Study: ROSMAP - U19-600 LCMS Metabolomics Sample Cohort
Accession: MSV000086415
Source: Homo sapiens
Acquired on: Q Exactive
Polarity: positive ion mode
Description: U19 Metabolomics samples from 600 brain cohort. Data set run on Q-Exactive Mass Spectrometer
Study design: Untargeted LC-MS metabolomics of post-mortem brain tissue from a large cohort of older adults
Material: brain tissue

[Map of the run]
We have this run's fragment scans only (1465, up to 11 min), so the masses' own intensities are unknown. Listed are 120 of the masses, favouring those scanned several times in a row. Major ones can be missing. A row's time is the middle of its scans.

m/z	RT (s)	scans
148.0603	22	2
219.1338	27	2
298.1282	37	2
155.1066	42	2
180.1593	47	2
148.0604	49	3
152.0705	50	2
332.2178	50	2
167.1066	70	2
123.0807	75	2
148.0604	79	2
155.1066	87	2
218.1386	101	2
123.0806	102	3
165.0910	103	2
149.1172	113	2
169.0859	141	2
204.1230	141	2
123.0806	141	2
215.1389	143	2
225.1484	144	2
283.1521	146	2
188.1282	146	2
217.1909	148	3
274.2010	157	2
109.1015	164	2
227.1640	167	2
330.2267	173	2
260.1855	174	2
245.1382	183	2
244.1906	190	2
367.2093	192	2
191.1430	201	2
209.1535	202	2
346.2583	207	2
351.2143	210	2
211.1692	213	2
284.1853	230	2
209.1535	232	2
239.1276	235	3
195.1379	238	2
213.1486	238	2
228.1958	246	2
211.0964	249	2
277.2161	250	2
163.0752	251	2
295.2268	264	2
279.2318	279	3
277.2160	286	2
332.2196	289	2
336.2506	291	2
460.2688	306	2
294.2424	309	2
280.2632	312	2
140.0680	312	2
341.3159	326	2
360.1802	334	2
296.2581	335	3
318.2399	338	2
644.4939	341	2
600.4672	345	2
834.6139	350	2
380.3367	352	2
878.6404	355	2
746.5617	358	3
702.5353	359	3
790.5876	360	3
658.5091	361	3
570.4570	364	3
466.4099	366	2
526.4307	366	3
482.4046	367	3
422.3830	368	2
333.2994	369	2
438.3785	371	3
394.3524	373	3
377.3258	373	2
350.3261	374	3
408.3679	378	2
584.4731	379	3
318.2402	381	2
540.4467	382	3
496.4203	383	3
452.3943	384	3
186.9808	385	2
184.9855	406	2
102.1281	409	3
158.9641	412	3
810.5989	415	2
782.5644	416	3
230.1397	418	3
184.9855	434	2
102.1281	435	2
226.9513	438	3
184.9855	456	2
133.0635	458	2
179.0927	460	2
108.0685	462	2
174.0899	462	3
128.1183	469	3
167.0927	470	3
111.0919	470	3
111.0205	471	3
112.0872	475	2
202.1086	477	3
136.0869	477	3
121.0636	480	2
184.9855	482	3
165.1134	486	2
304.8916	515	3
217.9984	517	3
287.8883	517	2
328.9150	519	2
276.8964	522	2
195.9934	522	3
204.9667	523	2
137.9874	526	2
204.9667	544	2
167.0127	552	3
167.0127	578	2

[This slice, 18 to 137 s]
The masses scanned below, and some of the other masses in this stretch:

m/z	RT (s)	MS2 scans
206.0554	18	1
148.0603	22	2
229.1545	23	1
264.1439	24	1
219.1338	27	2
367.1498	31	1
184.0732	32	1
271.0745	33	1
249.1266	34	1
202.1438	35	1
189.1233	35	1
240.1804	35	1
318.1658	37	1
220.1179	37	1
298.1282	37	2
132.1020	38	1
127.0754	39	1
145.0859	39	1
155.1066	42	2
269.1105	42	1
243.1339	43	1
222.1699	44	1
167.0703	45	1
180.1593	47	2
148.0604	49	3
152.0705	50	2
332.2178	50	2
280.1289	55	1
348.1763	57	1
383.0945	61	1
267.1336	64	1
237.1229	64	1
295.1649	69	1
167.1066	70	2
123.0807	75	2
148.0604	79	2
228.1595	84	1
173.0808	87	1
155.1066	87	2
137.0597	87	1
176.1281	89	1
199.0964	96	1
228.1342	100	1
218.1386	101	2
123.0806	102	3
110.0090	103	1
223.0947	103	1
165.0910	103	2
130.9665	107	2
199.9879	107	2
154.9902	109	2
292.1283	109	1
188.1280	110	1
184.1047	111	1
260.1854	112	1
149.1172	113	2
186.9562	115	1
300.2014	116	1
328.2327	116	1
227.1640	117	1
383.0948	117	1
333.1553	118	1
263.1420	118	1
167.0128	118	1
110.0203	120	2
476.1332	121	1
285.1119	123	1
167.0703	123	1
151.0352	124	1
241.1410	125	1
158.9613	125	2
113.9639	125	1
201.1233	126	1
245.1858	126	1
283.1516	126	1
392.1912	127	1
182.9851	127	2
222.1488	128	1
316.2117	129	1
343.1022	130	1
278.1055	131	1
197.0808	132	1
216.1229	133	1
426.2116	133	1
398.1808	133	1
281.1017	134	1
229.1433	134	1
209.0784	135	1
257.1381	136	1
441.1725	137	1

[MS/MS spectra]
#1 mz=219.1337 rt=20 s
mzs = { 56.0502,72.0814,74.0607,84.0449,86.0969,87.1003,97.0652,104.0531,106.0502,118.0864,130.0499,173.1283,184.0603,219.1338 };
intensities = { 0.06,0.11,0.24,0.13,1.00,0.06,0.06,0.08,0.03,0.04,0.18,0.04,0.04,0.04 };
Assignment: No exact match. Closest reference: gamma-Glutamyl-2-aminobutyric acid, CCC(NC(=O)CCC(N)C(=O)O)C(=O)O ([M+H]+ 233.1132), shifted by -13.9793 (+H2 -O). So [M+H]+ of C9H18N2O4. The scaffold is a hypothesis.
Assigned peaks: m/z 219.1338 precursor; m/z 173.1283 C8H17N2O2+ (CH2O2 lost); m/z 130.0499 C5H8NO3+ (C4H11NO lost); m/z 118.0864 C5H12NO2+ (C4H7NO2 lost); m/z 86.0969 C5H12N+ (C4H7NO4 lost); m/z 84.0449 C4H6NO+ (C5H13NO3 lost); m/z 74.0607 C3H8NO+ (C6H11NO3 lost); m/z 72.0814 C4H10N+ (C5H9NO4 lost); m/z 56.0502 C3H6N+ (C6H13NO4 lost)

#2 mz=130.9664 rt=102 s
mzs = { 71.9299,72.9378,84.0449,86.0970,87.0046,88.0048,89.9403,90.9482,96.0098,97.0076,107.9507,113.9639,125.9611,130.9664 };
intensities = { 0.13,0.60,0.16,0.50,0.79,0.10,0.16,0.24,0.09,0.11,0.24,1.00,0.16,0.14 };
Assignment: Reads as iron adduct ion (FeC2H5NO2+).

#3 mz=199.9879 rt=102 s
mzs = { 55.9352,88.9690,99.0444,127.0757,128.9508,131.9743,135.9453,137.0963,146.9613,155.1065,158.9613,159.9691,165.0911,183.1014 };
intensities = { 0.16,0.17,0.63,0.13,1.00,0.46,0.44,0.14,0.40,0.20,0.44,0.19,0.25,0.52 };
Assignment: Reads as iron adduct ion (FeC5H8N2O3+).

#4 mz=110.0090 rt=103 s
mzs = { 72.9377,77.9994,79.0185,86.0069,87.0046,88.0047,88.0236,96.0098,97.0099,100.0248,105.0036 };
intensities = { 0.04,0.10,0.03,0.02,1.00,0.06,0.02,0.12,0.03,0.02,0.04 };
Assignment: Reads as magnesium adduct ion (MgC3H4NO2+).

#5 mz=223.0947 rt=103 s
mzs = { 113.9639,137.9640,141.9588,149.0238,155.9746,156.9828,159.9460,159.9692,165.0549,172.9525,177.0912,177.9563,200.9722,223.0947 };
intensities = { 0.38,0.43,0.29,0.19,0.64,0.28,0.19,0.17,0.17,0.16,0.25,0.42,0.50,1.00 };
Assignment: Reads as inorganic or metal-containing ion.

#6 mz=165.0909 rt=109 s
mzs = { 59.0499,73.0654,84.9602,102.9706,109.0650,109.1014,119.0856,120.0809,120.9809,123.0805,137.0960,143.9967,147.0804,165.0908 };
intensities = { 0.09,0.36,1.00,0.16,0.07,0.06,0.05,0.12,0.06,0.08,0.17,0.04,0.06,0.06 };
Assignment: Mass differences fit CO to 137.0960. By mass alone: 137.0960 C9H13O+, 123.0805 C8H11O+, 120.0809 C8H10N+, 109.1014 C8H13+, 109.0650 C7H9O+.

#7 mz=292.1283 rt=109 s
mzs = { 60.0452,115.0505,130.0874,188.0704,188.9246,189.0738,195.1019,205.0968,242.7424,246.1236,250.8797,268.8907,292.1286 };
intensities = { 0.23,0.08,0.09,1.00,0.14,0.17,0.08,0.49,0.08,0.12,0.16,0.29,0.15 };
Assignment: Likely NC(CO)C(=O)NC(Cc1c[nH]c2ccccc12)C(=O)O or a close isomer (C14H17N3O4, [M+H]+). Likely class: Carboxylic acids and derivatives.
Assigned peaks: m/z 292.1286 precursor; m/z 246.1236 C13H16N3O2+ (CH2O2 lost); m/z 205.0968 C11H13N2O2+ (C3H5NO2 lost); m/z 195.1019 C11H15O3+ (C3H3N3O lost); m/z 188.0704 C11H10NO2+ (C3H8N2O2 lost); m/z 130.0874 C6H12NO2+ (C8H6N2O2 lost); m/z 115.0505 C4H7N2O2+ (C10H11NO2 lost); m/z 60.0452 C2H6NO+

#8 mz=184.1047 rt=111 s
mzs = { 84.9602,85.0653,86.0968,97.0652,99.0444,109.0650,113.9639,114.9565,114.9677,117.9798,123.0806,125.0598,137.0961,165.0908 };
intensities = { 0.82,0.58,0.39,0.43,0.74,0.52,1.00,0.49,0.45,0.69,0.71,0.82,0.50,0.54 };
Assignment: By mass alone: 86.0968 C5H12N+, 85.0653 C5H9O+.

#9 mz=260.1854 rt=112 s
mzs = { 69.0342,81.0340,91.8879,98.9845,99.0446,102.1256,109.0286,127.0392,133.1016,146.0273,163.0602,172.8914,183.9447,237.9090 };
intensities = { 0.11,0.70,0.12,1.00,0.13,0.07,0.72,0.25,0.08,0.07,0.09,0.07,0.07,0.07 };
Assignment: Ion formula probably C13H26NO4+. This spectrum alone may not be enough to confirm it.
Assigned peaks: m/z 133.1016 C10H13+; m/z 127.0392 C6H7O3+; m/z 109.0286 C6H5O2+; m/z 99.0446 C5H7O2+ (C8H19NO2 lost); m/z 81.0340 C5H5O+; m/z 69.0342 C4H5O+ (C9H21NO3 lost)

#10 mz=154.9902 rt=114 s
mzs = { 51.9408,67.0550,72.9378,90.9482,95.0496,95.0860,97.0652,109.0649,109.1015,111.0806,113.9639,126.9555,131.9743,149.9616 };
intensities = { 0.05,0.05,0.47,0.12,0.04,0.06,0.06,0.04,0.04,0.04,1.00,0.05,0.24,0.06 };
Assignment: Reads as inorganic or metal-containing ion.

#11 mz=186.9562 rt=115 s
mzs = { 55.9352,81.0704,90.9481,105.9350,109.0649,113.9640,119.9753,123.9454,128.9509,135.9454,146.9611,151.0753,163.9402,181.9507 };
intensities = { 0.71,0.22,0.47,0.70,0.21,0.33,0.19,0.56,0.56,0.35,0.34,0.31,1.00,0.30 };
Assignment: Reads as inorganic or metal-containing ion.

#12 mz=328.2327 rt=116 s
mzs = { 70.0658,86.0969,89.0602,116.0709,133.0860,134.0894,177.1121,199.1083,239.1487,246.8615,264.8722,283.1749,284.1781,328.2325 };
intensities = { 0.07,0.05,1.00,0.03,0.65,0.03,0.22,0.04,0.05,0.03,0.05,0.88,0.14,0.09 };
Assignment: [M+NH4]+ of C14H30O7; best candidate, uncertain: CCOCCOCCOCCOCCOCCOCCO. Likely class: Organooxygen compounds.
Possible structures for C14H30O7 [M+NH4]+ (probability): CCOCCOCCOCCOCCOCCOCCO: 61%; other: 39%
Assigned peaks: m/z 328.2325 precursor; m/z 283.1749 C12H27O7+ (C2H7N lost); m/z 239.1487 C10H23O6+ (C4H11NO lost); m/z 177.1121 C8H17O4+; m/z 133.0860 C6H13O3+; m/z 89.0602 C4H9O2+

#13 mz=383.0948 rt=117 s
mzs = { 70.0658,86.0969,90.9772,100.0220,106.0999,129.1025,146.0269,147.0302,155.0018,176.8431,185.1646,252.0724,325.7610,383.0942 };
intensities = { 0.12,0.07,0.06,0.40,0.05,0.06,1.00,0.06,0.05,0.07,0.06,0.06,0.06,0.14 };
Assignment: By mass alone: 129.1025 C6H13N2O+, 86.0969 C5H12N+.

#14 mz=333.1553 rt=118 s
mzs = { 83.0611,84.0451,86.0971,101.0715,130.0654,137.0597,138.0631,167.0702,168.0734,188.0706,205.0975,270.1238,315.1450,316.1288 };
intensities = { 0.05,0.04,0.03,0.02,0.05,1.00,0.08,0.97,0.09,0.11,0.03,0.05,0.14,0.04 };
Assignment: Tentatively Glutaminyl-tryptophan, NC(=O)CCC(N)C(=O)NC(Cc1c[nH]c2ccccc12)C(=O)O or a related isomer (C16H20N4O4, [M+H]+).
Assigned peaks: m/z 315.1450 C16H19N4O3+ (H2O lost); m/z 270.1238 C15H16N3O2+ (CH5NO2 lost); m/z 188.0706 C11H10NO2+ (C5H11N3O2 lost); m/z 167.0702 C9H11O3+ (C7H10N4O lost); m/z 137.0597 C8H9O2+ (C8H12N4O2 lost); m/z 130.0654 C9H8N+; m/z 84.0451 C4H6NO+; m/z 83.0611 C4H7N2+

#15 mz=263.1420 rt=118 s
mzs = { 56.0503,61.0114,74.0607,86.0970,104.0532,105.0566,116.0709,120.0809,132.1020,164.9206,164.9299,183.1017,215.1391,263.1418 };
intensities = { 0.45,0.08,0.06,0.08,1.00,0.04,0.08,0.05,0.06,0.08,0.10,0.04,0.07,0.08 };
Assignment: Likely formula C11H22N2O3S ([M+H]+, ion C11H23N2O3S+). Likely class: Carboxylic acids and derivatives.
Assigned peaks: m/z 263.1418 precursor; m/z 215.1391 C10H19N2O3+ (CH4S lost); m/z 132.1020 C6H14NO2+ (C5H9NOS lost); m/z 120.0809 C8H10N+; m/z 116.0709 C5H10NO2+ (C6H13NOS lost); m/z 104.0532 C4H10NS+ (C7H13NO3 lost); m/z 86.0970 C5H12N+ (C6H11NO3S lost); m/z 74.0607 C3H8NO+ (C8H15NO2S lost); m/z 61.0114 C2H5S+; m/z 56.0503 C3H6N+

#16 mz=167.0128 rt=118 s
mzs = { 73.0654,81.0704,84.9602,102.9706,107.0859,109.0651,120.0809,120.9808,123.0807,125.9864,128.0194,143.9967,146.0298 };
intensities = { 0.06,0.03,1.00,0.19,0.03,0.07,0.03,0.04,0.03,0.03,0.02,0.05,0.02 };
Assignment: Reads as inorganic or metal-containing ion.

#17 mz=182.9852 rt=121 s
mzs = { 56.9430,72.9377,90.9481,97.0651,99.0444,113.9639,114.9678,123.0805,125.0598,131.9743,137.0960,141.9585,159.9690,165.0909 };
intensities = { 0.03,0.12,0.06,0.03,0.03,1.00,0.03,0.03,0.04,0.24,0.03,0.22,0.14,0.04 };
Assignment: Reads as inorganic or metal-containing ion.

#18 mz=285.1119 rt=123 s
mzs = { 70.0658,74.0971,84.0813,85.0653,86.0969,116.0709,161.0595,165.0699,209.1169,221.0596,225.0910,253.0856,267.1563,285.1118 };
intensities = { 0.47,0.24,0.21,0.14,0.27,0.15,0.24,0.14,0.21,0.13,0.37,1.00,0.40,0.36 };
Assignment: Mass differences fit CH4O to 253.0856, C2H4O2 to 225.0910. By mass alone: 116.0709 C5H10NO2+, 86.0969 C5H12N+, 85.0653 C5H9O+, 84.0813 C5H10N+. Commonly read as 86.0969 (leucine or isoleucine immonium), 84.0813 (lysine or pipecolate immonium), though other structures fit.

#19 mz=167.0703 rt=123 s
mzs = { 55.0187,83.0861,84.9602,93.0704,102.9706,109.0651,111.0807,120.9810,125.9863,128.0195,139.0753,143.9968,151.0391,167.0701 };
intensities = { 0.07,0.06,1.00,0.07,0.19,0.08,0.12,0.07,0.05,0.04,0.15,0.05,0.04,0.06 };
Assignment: The ion is C9H11O3+. Much of the strong signal is not assigned to this ion.

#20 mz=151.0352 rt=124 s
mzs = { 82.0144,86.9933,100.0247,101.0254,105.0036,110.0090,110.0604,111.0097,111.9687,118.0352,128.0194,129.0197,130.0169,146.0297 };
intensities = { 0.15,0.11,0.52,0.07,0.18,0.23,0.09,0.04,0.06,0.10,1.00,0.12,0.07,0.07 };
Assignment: Reads as magnesium adduct ion (MgC5H7N2O2+).

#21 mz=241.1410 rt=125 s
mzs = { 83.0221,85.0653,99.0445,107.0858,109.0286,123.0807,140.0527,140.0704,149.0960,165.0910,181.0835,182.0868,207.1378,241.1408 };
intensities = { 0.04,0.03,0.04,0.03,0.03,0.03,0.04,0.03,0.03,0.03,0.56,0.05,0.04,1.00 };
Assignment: Ion formula probably C11H22NaO4+.
Assigned peaks: m/z 241.1408 precursor; m/z 181.0835 C8H14NaO3+ (C3H8O lost); m/z 149.0960 C10H13O+; m/z 123.0807 C8H11O+; m/z 107.0858 C8H11+; m/z 99.0445 C5H7O2+; m/z 85.0653 C5H9O+ (C6H13NaO3 lost)

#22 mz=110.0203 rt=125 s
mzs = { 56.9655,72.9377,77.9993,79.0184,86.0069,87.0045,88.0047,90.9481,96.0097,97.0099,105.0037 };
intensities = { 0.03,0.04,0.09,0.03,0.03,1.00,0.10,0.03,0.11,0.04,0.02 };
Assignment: Reads as inorganic or metal-containing ion. A better scan would help confirm this.

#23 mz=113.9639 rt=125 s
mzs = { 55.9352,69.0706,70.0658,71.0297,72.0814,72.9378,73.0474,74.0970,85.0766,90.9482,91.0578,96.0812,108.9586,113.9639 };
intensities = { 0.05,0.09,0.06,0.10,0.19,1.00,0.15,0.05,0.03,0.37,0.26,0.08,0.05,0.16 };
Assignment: Reads as iron adduct ion (FeC2H4NO+).

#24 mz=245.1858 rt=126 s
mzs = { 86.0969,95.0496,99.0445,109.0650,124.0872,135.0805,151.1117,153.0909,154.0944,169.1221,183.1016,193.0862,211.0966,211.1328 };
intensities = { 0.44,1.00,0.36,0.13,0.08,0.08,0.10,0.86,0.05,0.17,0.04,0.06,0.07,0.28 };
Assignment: Likely formula C12H24N2O3 ([M+H]+, ion C12H25N2O3+).
Possible structures for C12H24N2O3 [M+H]+ (probability): H-Leu-Ile-OH, CCC(C)C(NC(=O)C(N)CC(C)C)C(=O)O: 6%; Leucylleucine, CC(C)CC(N)C(=O)NC(CC(C)C)C(=O)O: 5%; other: 89%
Assigned peaks: m/z 169.1221 C10H17O2+ (C2H8N2O lost); m/z 153.0909 C9H13O2+; m/z 151.1117 C10H15O+; m/z 135.0805 C9H11O+; m/z 109.0650 C7H9O+; m/z 99.0445 C5H7O2+ (C7H18N2O lost); m/z 95.0496 C6H7O+; m/z 86.0969 C5H12N+ (C7H13NO3 lost)

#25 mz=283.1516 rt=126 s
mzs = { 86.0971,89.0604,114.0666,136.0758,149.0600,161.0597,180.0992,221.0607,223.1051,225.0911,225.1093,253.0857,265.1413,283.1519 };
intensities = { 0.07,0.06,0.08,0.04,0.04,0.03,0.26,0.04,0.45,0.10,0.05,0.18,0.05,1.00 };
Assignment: Mass differences fit H2O to 265.1413. By mass alone: 136.0758 C8H10NO+, 114.0666 C4H8N3O+.

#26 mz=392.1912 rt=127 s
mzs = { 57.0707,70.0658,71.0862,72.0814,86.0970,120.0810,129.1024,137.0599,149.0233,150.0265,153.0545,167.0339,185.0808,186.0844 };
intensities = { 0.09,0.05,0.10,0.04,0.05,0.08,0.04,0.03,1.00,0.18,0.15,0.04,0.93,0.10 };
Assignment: Ion formula probably C17H30NO9+.
Assigned peaks: m/z 185.0808 C9H13O4+; m/z 167.0339 C8H7O4+; m/z 153.0545 C8H9O3+; m/z 149.0233 C8H5O3+; m/z 71.0862 C5H11+; m/z 57.0707 C4H9+

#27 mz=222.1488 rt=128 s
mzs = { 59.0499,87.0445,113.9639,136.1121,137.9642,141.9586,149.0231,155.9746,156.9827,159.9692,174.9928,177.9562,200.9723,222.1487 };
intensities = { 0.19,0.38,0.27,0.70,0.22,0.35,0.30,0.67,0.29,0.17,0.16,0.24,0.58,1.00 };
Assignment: Ion formula probably C13H20NO2+. Much of the strong signal is not assigned to this ion.

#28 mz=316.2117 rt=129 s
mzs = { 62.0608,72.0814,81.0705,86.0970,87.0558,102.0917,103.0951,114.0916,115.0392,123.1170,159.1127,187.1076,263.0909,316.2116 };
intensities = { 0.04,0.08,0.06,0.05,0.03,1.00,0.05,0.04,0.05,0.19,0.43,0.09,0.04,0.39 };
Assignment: Ion formula probably C16H30NO5+. A better scan would help confirm this.
Assigned peaks: m/z 316.2116 precursor; m/z 123.1170 C9H15+ (C7H15NO5 lost); m/z 115.0392 C5H7O3+; m/z 102.0917 C5H12NO+; m/z 86.0970 C5H12N+; m/z 81.0705 C6H9+; m/z 72.0814 C4H10N+; m/z 62.0608 C2H8NO+

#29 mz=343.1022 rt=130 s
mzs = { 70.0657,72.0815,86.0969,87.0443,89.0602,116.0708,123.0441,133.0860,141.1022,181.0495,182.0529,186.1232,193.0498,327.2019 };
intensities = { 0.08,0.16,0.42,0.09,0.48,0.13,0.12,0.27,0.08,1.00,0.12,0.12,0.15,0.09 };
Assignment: Mass differences fit C6H10O5 to 181.0495. By mass alone: 141.1022 C7H13N2O+, 133.0860 C6H13O3+, 123.0441 C7H7O2+, 116.0708 C5H10NO2+, 89.0602 C4H9O2+, 87.0443 C4H7O2+, 86.0969 C5H12N+, 70.0657 C4H8N+. Commonly read as 133.0860 (polyethylene glycol unit), 89.0602 (polyethylene glycol unit), 86.0969 (leucine or isoleucine immonium), though other structures fit.

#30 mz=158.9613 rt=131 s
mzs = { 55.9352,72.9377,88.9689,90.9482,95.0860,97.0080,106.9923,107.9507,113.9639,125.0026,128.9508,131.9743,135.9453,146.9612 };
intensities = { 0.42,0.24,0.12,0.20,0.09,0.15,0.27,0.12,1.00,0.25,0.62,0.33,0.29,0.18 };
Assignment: Reads as salt cluster ion.

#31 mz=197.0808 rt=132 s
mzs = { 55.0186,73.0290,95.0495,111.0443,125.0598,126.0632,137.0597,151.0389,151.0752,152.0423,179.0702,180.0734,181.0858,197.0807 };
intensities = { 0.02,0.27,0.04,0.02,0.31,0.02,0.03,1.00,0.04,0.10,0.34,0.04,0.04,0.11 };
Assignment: [M+H]+ of C10H12O4; best candidate, uncertain: beta-Hydroxypropiovanillone, COc1cc(C(=O)CCO)ccc1O. Likely class: Organooxygen compounds.
Possible structures for C10H12O4 [M+H]+ (probability): beta-Hydroxypropiovanillone, COc1cc(C(=O)CCO)ccc1O: 57%; 3-hydroxy-1-(3-hydroxy-4-methoxyphenyl)propan-1-one, COc1ccc(C(=O)CCO)cc1O: 3%; other: 40%
Assigned peaks: m/z 197.0807 precursor; m/z 179.0702 C10H11O3+ (H2O lost); m/z 151.0752 C9H11O2+ (CH2O2 lost); m/z 151.0389 C8H7O3+ (C2H6O lost); m/z 125.0598 C7H9O2+ (C3H4O2 lost); m/z 73.0290 C3H5O2+ (C7H8O2 lost)

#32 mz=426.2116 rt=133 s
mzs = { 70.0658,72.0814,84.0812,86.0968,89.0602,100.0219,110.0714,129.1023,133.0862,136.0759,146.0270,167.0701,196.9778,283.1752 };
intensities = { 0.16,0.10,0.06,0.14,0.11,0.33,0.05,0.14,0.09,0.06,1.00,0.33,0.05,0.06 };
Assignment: Ion formula probably C21H32NO8+. A better scan would help confirm this. Much of the strong signal is not assigned to this ion.

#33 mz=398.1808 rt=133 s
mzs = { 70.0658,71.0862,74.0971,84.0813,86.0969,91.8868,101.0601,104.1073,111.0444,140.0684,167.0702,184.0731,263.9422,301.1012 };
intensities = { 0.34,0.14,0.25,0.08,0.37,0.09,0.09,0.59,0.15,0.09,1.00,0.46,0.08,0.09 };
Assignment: Formula candidates: C19H28NO8+ 0.52. Assuming C19H28NO8+: fragments: 167.0702 C9H11O3+, 111.0444 C6H7O2+, 101.0601 C5H9O2+, 71.0862 C5H11+.

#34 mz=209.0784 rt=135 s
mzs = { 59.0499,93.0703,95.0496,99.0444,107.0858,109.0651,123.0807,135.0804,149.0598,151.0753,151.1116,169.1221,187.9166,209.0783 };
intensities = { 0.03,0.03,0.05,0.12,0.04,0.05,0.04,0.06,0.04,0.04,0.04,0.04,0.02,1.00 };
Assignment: By mass alone: 123.0807 C8H11O+, 109.0651 C7H9O+, 107.0858 C8H11+, 99.0444 C5H7O2+, 95.0496 C6H7O+, 93.0703 C7H9+.

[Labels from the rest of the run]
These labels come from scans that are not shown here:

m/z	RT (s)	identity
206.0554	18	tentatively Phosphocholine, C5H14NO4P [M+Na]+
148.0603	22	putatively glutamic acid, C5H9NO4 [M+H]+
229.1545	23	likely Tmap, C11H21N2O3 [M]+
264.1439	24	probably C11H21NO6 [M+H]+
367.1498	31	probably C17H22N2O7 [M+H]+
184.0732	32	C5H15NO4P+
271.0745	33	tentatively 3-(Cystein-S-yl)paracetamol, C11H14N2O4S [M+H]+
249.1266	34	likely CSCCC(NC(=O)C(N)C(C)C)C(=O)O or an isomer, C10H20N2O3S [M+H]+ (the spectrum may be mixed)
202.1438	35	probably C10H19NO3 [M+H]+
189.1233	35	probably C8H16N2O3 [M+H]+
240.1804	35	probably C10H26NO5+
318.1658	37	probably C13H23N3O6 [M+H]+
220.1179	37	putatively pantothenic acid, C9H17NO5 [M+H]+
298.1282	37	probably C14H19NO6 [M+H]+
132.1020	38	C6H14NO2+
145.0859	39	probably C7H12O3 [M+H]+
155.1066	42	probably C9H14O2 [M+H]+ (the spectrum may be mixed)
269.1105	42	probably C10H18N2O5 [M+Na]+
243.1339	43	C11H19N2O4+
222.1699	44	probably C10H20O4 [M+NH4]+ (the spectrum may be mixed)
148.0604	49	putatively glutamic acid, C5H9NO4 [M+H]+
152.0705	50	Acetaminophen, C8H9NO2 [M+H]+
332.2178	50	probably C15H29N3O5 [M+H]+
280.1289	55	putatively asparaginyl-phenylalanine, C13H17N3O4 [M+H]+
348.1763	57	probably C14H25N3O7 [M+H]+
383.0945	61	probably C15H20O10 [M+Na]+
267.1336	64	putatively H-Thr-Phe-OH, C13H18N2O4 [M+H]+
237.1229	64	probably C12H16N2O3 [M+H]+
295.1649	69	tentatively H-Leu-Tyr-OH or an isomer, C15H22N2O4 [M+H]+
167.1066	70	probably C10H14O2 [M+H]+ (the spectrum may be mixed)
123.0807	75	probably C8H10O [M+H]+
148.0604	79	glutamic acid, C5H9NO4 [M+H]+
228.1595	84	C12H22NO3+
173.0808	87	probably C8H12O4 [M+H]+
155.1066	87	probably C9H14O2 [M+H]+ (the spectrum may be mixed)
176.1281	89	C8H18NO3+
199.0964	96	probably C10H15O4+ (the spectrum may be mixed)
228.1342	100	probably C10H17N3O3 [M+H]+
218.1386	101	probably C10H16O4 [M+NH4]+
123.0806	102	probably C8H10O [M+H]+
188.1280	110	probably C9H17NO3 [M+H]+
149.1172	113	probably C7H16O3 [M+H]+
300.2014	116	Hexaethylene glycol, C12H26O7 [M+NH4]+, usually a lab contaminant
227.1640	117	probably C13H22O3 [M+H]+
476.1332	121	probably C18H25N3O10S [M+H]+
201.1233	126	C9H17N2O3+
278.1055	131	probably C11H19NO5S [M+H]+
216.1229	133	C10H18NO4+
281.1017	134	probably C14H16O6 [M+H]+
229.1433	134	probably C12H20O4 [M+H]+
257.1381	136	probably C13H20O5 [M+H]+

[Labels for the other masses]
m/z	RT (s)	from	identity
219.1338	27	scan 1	probably C9H18N2O4 [M+H]+
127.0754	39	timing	probably [M+H-H2O]+ of the molecule that gives 145.0859 (C7H12O3)
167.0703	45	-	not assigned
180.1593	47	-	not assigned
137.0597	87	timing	probably [M+H-2H2O]+ of the molecule that gives 173.0808 (C8H12O4)
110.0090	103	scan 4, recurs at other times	probably a magnesium adduct ion (perhaps background, or a peak's tail)
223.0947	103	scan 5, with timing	probably [M+Na]+ of the molecule that gives 218.1386 (C10H16O4)
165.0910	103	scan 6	not assigned
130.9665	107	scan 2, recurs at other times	probably an iron adduct ion (perhaps background, or a peak's tail)
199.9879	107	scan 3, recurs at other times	probably an iron adduct ion (perhaps background, or a peak's tail)
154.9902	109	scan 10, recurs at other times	probably an inorganic or metal-containing ion (perhaps background, or a peak's tail)
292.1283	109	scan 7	likely NC(CO)C(=O)NC(Cc1c[nH]c2ccccc12)C(=O)O or an isomer, C14H17N3O4 [M+H]+
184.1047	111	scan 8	not assigned
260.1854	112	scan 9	tentatively C13H26NO4+
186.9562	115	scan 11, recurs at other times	probably an inorganic or metal-containing ion (perhaps background, or a peak's tail)
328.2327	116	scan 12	tentatively CCOCCOCCOCCOCCOCCOCCO, C14H30O7 [M+NH4]+, usually a lab contaminant
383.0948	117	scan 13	not assigned
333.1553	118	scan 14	tentatively Glutaminyl-tryptophan or an isomer, C16H20N4O4 [M+H]+
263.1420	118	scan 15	probably C11H22N2O3S [M+H]+
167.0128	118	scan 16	probably an inorganic or metal-containing ion
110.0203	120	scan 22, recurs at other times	probably an inorganic or metal-containing ion (perhaps background, or a peak's tail)
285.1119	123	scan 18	not assigned
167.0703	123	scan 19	probably C9H11O3+ (the spectrum may be mixed)
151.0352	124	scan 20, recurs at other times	probably a magnesium adduct ion (perhaps background, or a peak's tail)
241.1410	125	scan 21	tentatively C11H22NaO4+
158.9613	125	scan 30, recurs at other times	probably a salt cluster ion (perhaps background, or a peak's tail)
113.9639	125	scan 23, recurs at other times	probably an iron adduct ion (perhaps background, or a peak's tail)
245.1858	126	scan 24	probably C12H24N2O3 [M+H]+
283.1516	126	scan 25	not assigned
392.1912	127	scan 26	tentatively C17H30NO9+
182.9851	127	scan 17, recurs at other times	probably an inorganic or metal-containing ion (perhaps background, or a peak's tail)
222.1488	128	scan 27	tentatively C13H20NO2+ (the spectrum may be mixed)
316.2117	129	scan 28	tentatively C16H30NO5+
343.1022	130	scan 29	not assigned
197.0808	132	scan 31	tentatively beta-Hydroxypropiovanillone, C10H12O4 [M+H]+
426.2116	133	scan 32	tentatively C21H32NO8+ (the spectrum may be mixed)
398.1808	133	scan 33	not assigned
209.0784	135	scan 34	not assigned
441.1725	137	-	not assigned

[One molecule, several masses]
- At 39 s, 2 masses probably come from one molecule, C7H12O3: 145.0859 [M+H]+ and 127.0754 [M+H-H2O]+.
- At 87 s, 2 masses probably come from one molecule, C8H12O4: 173.0808 [M+H]+ and 137.0597 [M+H-2H2O]+.
- At 101 s, 2 masses probably come from one molecule, C10H16O4: 218.1386 [M+NH4]+ and 223.0947 [M+Na]+.